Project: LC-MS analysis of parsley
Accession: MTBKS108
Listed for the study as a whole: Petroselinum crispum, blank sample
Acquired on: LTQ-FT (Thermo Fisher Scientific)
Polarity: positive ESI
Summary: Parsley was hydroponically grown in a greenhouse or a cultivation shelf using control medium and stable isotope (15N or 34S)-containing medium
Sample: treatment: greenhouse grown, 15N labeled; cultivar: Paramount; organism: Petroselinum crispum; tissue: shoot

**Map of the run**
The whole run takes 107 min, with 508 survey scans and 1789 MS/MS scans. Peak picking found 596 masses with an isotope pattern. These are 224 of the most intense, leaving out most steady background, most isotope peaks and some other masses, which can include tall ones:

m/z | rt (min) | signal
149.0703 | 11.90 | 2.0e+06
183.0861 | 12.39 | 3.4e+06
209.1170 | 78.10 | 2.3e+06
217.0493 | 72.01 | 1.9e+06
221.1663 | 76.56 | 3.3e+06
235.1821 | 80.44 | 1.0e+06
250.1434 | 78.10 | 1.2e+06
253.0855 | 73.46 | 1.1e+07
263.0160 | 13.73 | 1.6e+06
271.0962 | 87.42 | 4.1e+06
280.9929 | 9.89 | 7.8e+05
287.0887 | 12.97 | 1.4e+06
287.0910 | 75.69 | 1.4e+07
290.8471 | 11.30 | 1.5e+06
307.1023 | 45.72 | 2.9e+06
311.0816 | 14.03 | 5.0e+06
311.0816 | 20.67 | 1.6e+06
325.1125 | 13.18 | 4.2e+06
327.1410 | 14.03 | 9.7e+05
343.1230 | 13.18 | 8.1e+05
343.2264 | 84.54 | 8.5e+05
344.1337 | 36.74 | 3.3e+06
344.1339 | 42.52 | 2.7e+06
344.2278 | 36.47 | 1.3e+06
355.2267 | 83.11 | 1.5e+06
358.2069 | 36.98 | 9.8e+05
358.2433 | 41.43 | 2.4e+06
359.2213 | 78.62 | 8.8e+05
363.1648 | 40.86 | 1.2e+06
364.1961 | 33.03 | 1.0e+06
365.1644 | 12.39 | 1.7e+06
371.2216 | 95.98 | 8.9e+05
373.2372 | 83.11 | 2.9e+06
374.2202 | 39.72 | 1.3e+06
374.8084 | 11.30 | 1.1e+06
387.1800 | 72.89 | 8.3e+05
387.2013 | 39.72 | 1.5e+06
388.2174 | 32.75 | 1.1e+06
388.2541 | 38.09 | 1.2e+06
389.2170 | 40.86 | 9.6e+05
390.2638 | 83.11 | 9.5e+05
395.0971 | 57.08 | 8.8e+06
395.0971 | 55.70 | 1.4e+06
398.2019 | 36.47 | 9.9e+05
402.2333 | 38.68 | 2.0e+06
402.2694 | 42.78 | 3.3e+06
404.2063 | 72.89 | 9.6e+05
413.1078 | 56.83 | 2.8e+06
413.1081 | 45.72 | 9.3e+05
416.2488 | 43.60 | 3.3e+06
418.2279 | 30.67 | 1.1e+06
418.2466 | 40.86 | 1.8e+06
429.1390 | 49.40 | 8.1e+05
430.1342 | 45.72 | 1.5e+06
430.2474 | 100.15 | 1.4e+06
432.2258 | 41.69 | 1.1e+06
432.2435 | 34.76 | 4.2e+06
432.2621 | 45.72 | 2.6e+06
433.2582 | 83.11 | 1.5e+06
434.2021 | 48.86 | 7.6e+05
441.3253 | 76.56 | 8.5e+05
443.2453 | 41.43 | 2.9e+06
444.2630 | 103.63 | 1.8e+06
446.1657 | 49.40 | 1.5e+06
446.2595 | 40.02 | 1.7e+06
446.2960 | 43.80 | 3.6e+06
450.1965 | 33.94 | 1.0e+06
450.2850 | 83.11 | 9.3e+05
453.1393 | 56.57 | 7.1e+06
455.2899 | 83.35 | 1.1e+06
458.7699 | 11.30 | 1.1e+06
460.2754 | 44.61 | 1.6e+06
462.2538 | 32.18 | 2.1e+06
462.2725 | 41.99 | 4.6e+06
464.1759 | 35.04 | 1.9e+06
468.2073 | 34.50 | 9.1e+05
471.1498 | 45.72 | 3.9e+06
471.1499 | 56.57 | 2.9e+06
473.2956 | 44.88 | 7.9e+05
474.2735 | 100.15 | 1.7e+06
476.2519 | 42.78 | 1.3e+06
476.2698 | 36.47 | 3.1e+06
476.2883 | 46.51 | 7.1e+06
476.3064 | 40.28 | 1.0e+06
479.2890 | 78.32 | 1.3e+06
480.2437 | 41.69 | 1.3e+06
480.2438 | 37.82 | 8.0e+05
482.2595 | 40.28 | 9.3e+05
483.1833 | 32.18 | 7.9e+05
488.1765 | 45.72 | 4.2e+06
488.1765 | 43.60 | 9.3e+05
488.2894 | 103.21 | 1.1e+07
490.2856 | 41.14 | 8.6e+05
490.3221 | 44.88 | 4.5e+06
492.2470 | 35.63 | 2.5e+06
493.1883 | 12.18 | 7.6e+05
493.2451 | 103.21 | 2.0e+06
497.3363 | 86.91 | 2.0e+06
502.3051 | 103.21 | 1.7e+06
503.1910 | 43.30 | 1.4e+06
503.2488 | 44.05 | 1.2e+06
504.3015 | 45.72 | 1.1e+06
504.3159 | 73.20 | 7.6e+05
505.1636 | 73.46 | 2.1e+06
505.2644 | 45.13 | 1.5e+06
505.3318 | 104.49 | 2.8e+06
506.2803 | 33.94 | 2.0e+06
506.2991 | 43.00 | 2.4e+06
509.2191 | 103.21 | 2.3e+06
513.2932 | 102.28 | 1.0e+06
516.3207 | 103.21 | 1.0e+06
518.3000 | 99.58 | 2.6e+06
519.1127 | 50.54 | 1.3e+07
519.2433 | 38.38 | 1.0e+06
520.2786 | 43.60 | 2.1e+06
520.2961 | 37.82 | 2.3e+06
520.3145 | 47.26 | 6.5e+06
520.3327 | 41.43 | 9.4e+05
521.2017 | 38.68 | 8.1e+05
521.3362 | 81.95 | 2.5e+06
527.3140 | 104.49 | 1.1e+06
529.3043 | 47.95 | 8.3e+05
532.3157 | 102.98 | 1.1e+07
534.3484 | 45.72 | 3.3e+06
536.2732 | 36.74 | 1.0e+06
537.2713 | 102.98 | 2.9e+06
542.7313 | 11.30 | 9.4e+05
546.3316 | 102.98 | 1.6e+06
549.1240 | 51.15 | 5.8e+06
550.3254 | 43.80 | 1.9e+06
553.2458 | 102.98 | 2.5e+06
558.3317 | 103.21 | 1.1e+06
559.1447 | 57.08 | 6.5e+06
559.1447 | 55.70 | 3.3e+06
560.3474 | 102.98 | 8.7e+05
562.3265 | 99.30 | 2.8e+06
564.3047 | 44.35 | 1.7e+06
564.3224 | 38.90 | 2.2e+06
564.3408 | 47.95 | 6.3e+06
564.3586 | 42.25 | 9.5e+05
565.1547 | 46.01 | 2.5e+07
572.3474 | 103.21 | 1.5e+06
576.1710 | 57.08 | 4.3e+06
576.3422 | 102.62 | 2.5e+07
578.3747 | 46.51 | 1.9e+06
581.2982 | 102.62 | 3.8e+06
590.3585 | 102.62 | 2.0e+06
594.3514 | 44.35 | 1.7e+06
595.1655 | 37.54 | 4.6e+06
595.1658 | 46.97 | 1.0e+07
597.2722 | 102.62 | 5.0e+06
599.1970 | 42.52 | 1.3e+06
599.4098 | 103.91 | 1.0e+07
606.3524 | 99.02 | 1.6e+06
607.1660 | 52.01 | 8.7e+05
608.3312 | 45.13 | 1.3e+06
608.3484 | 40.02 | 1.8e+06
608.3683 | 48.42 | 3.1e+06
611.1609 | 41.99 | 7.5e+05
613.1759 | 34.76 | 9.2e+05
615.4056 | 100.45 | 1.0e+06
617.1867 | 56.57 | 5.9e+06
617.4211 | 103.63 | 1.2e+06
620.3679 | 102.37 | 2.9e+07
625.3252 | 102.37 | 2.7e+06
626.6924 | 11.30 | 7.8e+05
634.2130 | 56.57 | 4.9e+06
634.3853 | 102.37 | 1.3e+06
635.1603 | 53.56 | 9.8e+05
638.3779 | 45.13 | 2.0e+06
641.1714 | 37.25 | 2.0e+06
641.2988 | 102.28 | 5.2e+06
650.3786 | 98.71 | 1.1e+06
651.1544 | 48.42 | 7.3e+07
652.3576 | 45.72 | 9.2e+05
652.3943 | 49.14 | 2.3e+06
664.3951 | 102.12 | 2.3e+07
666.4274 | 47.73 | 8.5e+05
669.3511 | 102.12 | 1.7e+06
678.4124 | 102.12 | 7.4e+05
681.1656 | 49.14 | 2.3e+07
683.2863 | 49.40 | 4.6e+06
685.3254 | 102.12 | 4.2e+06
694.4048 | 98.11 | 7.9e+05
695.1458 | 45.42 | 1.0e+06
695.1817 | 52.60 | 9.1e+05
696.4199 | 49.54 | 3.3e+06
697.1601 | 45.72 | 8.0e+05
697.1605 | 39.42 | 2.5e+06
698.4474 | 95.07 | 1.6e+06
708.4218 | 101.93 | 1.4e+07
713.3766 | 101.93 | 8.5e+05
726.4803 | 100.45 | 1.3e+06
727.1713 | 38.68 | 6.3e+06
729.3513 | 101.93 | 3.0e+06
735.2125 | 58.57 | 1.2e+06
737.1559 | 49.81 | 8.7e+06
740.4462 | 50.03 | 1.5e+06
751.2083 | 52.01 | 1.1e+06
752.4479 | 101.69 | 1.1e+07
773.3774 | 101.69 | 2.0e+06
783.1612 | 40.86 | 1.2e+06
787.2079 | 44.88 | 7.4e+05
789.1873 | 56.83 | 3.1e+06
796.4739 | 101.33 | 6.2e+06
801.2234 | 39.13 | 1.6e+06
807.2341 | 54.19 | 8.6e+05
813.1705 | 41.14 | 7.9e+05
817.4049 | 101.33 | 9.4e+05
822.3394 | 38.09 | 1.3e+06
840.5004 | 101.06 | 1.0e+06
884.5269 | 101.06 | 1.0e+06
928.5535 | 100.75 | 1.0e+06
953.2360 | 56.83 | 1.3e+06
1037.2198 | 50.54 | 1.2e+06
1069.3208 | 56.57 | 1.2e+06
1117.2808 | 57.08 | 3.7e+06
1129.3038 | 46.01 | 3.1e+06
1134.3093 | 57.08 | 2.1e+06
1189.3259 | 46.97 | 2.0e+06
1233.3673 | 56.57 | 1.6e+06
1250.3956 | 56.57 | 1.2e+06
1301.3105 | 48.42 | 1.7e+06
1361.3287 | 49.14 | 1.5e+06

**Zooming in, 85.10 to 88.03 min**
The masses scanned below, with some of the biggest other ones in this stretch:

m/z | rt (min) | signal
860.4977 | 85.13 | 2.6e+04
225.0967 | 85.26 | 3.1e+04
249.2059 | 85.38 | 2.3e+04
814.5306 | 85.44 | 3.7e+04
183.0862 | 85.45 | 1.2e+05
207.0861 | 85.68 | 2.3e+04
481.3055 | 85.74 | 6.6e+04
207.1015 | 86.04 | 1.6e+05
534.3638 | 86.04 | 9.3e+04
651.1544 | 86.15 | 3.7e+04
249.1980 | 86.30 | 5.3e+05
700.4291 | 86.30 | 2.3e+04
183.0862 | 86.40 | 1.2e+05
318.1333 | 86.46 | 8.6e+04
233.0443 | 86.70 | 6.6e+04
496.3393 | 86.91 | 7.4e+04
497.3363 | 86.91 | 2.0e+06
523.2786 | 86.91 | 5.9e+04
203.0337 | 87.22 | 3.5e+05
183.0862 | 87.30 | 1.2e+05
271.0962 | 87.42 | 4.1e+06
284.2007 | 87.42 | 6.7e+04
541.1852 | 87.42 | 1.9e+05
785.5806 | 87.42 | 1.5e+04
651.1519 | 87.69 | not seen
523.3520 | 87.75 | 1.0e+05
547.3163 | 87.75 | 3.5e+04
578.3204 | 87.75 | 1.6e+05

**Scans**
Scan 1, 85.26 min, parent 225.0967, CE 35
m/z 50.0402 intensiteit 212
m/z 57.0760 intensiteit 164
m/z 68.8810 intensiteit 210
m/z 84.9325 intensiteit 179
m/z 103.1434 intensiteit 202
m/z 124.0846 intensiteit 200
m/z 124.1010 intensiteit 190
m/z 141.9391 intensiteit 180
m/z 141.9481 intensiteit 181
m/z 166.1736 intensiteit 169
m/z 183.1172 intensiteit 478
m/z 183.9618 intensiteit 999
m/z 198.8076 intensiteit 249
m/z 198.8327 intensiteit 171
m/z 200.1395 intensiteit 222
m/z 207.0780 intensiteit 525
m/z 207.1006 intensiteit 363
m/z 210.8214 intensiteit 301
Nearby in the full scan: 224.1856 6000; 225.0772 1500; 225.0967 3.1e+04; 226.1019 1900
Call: Ion formula probably C8H17O7+. Another ion of the same compound would help confirm this. Much of the strong signal is not assigned to this ion.

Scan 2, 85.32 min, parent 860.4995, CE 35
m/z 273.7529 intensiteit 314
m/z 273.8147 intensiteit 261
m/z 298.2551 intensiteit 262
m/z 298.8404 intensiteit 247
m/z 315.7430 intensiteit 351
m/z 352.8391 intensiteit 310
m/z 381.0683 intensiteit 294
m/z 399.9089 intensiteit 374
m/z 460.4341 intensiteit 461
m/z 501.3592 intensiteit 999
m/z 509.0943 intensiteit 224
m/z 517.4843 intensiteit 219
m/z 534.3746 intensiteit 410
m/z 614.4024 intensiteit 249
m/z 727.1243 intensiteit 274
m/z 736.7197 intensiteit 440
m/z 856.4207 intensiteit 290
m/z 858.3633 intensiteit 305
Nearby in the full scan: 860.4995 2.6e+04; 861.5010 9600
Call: Ion formula probably C43H74NO16+. Much of the strong signal is not assigned to this ion.

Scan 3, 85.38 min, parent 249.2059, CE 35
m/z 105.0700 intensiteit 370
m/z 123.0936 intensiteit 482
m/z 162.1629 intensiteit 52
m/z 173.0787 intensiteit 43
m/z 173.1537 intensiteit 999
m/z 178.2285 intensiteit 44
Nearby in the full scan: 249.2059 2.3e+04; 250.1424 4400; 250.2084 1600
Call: No confident match or formula.

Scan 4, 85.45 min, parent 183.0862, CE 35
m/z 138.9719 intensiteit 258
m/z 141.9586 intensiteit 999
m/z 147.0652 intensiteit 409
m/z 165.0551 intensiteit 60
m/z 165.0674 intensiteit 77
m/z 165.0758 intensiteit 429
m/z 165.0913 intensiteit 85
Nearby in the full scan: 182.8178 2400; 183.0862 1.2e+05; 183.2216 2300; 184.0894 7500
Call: The ion is C6H15O6+. Much of the strong signal is not assigned to this ion.

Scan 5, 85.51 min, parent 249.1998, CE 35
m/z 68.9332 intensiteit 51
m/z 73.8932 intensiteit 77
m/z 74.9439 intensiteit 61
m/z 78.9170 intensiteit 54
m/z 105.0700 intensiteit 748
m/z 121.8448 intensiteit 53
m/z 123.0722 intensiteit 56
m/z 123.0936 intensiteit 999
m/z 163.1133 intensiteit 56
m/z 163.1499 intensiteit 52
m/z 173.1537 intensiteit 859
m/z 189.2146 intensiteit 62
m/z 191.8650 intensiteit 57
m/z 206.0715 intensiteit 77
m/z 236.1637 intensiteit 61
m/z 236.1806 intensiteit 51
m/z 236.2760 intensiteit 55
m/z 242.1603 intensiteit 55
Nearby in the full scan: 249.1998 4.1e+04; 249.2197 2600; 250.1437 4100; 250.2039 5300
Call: Unassigned.

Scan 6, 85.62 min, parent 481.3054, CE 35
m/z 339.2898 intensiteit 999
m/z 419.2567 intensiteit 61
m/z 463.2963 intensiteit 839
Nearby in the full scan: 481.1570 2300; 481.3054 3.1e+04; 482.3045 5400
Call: Candidate ion formulas, none certain: C29H41N2O4+ 0.85. Top candidate: [M+H]+ of C29H40N2O4. Under C29H41N2O4+: fragments: 463.2963 C29H39N2O3+, 419.2567 C28H35O3+. Neutral losses: H2O to 463.2963.

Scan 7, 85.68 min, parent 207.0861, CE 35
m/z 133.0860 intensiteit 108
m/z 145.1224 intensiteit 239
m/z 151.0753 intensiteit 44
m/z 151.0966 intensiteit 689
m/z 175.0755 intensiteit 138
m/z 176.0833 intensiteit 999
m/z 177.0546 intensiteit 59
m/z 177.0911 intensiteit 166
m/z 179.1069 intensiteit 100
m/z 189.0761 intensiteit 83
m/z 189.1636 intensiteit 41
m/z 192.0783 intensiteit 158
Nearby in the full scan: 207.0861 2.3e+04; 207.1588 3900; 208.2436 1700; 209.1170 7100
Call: Ion formula probably C8H15O6+. This spectrum alone may not be enough to confirm it. Much of the strong signal is not assigned to this ion.

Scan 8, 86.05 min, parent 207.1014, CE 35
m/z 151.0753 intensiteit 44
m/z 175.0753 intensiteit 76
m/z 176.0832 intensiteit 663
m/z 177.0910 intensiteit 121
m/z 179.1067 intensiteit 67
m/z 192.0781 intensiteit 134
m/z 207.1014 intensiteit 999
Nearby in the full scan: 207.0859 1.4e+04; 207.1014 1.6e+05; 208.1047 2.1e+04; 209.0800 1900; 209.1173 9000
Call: The ion is C12H15O3+.
Annotated peaks:
151.0753 C9H11O2+
175.0753 C11H11O2+
176.0832 C11H12O2+•
177.0910 C11H13O2+
179.1067 C11H15O2+
192.0781 C11H12O3+•
207.1014 C12H15O3+ (precursor)

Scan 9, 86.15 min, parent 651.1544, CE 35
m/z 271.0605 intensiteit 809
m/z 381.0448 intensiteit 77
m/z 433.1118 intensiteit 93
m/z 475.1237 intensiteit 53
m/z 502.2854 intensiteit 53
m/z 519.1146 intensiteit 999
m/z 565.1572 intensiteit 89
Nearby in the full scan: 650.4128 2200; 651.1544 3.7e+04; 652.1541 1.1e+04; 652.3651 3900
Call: C29H31O17+; most likely C29H30O17 as [M+H]+. No structure assigned.
Annotated peaks:
271.0605 C15H11O5+
381.0448 C16H13O11+
433.1118 C21H21O10+
475.1237 C23H23O11+
519.1146 C24H23O13+
565.1572 C26H29O14+

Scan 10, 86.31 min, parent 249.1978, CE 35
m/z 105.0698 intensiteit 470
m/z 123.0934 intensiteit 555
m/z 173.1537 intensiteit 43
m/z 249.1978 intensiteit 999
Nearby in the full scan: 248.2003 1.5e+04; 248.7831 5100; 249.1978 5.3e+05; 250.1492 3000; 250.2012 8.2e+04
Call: Candidate ion formulas, none certain: C13H30O2P+ 0.13.

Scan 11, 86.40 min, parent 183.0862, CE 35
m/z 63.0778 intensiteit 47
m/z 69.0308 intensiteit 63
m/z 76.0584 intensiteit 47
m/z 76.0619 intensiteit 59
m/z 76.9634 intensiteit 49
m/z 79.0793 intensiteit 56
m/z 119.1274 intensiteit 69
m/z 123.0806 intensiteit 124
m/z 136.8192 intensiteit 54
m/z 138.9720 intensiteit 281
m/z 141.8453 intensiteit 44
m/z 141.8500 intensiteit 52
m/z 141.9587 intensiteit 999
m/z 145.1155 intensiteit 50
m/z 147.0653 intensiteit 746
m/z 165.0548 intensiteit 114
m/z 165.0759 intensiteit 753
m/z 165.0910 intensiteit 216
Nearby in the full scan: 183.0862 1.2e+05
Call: The ion is C6H15O6+. Much of the strong signal is not assigned to this ion.

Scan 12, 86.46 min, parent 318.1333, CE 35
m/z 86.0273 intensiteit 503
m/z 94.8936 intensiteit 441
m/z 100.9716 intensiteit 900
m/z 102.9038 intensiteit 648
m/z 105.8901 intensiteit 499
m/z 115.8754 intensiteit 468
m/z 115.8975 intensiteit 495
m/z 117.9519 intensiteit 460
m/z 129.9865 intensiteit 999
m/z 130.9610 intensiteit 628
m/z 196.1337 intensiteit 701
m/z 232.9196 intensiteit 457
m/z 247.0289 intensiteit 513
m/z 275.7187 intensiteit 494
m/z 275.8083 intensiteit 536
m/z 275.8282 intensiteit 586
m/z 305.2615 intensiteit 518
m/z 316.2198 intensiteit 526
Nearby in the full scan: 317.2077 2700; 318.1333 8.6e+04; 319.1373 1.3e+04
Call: Ion formula probably C17H20NO5+. This scan alone may not settle the call. Much of the strong signal is not assigned to this ion.

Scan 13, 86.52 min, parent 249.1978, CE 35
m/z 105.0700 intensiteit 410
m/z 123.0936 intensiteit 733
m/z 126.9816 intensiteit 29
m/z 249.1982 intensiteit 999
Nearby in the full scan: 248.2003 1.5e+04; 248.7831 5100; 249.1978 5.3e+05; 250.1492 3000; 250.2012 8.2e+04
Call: Candidate ion formulas, none certain: C13H30O2P+ 0.09.

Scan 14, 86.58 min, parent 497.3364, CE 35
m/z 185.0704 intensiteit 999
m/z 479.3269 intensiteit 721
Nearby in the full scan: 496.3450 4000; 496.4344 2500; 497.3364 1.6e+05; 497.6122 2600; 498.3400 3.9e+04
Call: Candidate ion formulas, none certain: C30H45N2O4+ 0.89. Top candidate: [M+H]+ of C30H44N2O4. Under C30H45N2O4+: fragments: 479.3269 C30H43N2O3+, 185.0704 C11H9N2O+. Neutral losses: H2O to 479.3269.

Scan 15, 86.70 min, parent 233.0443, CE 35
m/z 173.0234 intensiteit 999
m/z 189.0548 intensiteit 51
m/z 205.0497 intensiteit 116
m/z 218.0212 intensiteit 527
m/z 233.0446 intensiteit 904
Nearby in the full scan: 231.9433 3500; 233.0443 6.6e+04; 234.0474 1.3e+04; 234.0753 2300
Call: C12H9O5+; most likely C12H8O5 as [M+H]+. No structure assigned. Likely class: Coumarins and derivatives.
Annotated peaks:
189.0548 C11H9O3+
205.0497 C11H9O4+
218.0212 C11H6O5+•
233.0446 C12H9O5+ (precursor)
Structure candidates for C12H8O5 [M+H]+, most likely first:
COc1c2c(cc3ccc(=O)oc13)C1OC1O2, p=0.16
8-Hydroxybergapten, COc1c2ccoc2c(O)c2oc(=O)ccc12, p=0.08
5-Hydroxyxanthotoxin, COc1c2occc2c(O)c2ccc(=O)oc12, p=0.04
not listed, p=0.72

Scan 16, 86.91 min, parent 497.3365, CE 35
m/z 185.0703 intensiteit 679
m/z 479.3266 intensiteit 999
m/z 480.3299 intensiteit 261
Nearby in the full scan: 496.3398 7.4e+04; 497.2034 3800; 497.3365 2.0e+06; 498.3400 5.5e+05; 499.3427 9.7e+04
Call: Candidate ion formulas, none certain: C30H45N2O4+ 0.90. Top candidate: [M+H]+ of C30H44N2O4. Under C30H45N2O4+: peaks explained: 479.3266 C30H43N2O3+, 185.0703 C11H9N2O+. Neutral losses: H2O to 479.3266.

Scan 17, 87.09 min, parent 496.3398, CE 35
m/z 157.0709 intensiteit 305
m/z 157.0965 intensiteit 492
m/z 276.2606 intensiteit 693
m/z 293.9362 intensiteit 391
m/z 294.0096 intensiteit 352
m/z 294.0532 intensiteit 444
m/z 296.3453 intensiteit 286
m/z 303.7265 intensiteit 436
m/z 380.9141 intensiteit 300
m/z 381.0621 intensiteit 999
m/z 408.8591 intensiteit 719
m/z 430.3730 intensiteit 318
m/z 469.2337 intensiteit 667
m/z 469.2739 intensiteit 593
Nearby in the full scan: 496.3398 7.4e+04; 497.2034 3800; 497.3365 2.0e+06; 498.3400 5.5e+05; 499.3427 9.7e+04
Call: Ion formula probably C24H51NO7P+. This scan alone may not settle the call. Much of the strong signal is not assigned to this ion.

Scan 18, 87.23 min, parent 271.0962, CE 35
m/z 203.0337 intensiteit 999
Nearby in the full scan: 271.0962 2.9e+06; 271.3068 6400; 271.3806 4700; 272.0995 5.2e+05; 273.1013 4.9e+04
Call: The ion is C16H15O4+.
Annotated peaks:
203.0337 C11H7O4+
Structure candidates for C16H14O4 [M+H]+, most likely first:
Imperatorin, CC(C)=CCOc1c2occc2cc2ccc(=O)oc12, p=0.19
isoimperatorin, CC(C)=CCOc1c2ccoc2cc2oc(=O)ccc12, p=0.11
not listed, p=0.70

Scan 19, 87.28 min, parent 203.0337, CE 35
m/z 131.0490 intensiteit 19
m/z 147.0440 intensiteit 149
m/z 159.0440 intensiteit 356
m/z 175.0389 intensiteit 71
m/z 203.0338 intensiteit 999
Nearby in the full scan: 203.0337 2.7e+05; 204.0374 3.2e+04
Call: The ion is C11H7O4+.
Annotated peaks:
131.0490 C9H7O+
147.0440 C9H7O2+
159.0440 C10H7O2+
175.0389 C10H7O3+
203.0338 C11H7O4+ (precursor)

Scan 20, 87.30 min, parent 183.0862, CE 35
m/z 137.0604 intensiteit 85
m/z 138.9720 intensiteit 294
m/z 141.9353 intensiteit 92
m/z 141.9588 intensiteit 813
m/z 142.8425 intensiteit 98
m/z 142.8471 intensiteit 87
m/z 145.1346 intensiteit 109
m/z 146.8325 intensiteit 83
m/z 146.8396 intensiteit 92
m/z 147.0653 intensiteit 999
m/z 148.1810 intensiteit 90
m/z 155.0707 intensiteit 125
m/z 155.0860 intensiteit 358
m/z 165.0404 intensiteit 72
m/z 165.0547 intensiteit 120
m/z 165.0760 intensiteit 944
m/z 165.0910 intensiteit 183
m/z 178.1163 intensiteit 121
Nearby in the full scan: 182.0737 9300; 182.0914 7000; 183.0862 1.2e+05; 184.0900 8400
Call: [M+H]+ of C6H14O6; a weak lead is Mannitol, OCC(O)C(O)C(O)C(O)CO or something close to it. Much of the strong signal is not assigned to this ion.

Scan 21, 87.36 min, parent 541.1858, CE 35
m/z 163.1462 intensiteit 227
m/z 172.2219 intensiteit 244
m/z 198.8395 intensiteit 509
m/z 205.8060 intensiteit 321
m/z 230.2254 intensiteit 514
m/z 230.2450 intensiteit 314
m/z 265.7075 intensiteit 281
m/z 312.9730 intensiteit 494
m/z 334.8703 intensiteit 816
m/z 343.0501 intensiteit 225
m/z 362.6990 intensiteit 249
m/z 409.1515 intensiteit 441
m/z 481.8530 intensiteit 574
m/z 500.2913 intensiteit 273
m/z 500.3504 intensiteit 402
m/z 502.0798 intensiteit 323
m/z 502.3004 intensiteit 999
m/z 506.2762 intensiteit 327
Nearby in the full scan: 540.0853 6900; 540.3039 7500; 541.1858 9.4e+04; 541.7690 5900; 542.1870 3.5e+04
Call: Ion formula probably C32H29O8+. Another ion of the same compound would help confirm this. Much of the strong signal is not assigned to this ion.

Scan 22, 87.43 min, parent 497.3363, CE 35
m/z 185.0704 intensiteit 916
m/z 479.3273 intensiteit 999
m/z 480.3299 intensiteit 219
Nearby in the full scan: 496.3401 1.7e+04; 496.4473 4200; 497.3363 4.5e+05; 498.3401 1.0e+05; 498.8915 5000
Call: Candidate ion formulas, none certain: C30H45N2O4+ 0.63. Top candidate: [M+H]+ of C30H44N2O4. Under C30H45N2O4+: peaks explained: 479.3273 C30H43N2O3+, 185.0704 C11H9N2O+. Neutral losses: H2O to 479.3273.

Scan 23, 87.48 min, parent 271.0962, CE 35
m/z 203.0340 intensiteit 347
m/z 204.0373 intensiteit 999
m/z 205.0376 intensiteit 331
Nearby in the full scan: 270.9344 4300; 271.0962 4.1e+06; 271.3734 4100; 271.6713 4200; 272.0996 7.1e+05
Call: The ion is C16H15O4+. Much of the strong signal is not assigned to this ion.

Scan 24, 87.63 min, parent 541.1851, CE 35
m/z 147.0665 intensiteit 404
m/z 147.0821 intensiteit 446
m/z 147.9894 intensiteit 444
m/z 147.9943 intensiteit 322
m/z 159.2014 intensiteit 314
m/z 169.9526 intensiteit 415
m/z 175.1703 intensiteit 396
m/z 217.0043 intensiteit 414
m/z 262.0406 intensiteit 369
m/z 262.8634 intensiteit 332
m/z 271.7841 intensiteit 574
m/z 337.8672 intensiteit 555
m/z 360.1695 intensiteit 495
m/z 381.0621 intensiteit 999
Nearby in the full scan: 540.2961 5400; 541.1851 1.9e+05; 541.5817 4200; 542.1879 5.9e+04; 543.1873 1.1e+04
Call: Ion formula probably C32H29O8+. Another ion of the same compound would help confirm this. Much of the strong signal is not assigned to this ion.

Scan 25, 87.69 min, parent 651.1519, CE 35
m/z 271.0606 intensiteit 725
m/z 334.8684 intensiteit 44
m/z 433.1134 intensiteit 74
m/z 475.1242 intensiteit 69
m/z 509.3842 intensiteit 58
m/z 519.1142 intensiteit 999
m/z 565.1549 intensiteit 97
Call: C29H31O17+; most likely C29H30O17 as [M+H]+. No structure assigned.
Annotated peaks:
271.0606 C15H11O5+
433.1134 C21H21O10+
475.1242 C23H23O11+
519.1142 C24H23O13+
565.1549 C26H29O14+

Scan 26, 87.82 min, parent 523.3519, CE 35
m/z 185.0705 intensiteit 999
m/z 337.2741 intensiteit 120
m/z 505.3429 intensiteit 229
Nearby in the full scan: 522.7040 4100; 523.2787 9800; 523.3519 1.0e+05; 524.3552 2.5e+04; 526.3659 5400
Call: Candidate ion formulas, none certain: C32H47N2O4+ 0.78. Top candidate: [M+H]+ of C32H46N2O4. Under C32H47N2O4+: peaks explained: 505.3429 C32H45N2O3+, 337.2741 C21H37O3+, 185.0705 C11H9N2O+. Neutral losses: H2O to 505.3429.

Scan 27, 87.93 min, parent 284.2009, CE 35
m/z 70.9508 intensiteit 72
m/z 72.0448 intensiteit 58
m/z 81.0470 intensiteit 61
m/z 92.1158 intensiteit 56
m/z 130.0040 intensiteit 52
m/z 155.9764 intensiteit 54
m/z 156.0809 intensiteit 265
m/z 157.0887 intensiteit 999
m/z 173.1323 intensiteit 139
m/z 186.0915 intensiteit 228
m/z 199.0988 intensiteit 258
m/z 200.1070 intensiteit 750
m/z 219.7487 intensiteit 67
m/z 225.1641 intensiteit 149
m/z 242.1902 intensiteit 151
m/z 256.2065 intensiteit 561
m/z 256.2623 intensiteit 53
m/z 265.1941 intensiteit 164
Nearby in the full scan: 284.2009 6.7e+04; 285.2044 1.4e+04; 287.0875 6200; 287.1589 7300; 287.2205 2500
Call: The ion is C19H26NO+.
Annotated peaks:
72.0448 C3H6NO+
156.0809 C11H10N+
157.0887 C11H11N+•
173.1323 C13H17+
186.0915 C12H12NO+
199.0988 C13H13NO+•
200.1070 C13H14NO+
225.1641 C17H21+
242.1902 C17H24N+
256.2065 C18H26N+

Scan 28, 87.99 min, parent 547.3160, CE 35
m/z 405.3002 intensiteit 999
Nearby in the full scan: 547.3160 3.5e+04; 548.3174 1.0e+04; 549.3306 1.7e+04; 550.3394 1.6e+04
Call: Candidate ion formulas, none certain: C31H48O6P+ 0.34.

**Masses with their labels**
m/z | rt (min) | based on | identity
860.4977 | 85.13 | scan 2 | tentatively C43H74NO16+ (the spectrum may be mixed)
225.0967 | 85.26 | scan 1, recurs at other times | tentatively C8H17O7+ (the spectrum may be mixed) (perhaps background, or a peak's tail)
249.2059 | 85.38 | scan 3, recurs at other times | unknown (perhaps background, or a peak's tail)
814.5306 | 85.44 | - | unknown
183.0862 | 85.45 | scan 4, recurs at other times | probably C6H15O6+ (the spectrum may be mixed) (perhaps background, or a peak's tail)
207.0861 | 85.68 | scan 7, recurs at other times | tentatively C8H15O6+ (the spectrum may be mixed) (perhaps background, or a peak's tail)
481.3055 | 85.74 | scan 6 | unknown
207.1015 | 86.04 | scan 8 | C12H15O3+
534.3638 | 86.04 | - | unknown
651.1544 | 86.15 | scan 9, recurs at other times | probably C29H30O17 [M+H]+ (perhaps background, or a peak's tail)
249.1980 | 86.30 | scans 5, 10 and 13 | unknown
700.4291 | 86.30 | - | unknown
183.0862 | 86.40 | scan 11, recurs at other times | probably C6H15O6+ (the spectrum may be mixed) (perhaps background, or a peak's tail)
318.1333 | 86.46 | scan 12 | tentatively C17H20NO5+ (the spectrum may be mixed)
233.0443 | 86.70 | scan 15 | probably C12H8O5 [M+H]+
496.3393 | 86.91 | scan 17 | tentatively C24H51NO7P+ (the spectrum may be mixed)
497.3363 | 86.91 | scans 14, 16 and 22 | unknown
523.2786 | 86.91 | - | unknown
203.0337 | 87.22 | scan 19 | C11H7O4+
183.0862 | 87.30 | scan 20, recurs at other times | tentatively Mannitol or an isomer, C6H14O6 [M+H]+ (the spectrum may be mixed) (perhaps background, or a peak's tail)
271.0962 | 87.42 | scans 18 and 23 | C16H15O4+
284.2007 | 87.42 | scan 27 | C19H26NO+
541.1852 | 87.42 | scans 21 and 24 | tentatively C32H29O8+ (the spectrum may be mixed)
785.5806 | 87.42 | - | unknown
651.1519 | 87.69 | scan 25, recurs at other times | probably C29H30O17 [M+H]+ (not in the survey scan, so doubtful) (perhaps background, or a peak's tail)
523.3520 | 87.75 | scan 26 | unknown
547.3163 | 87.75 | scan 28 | unknown
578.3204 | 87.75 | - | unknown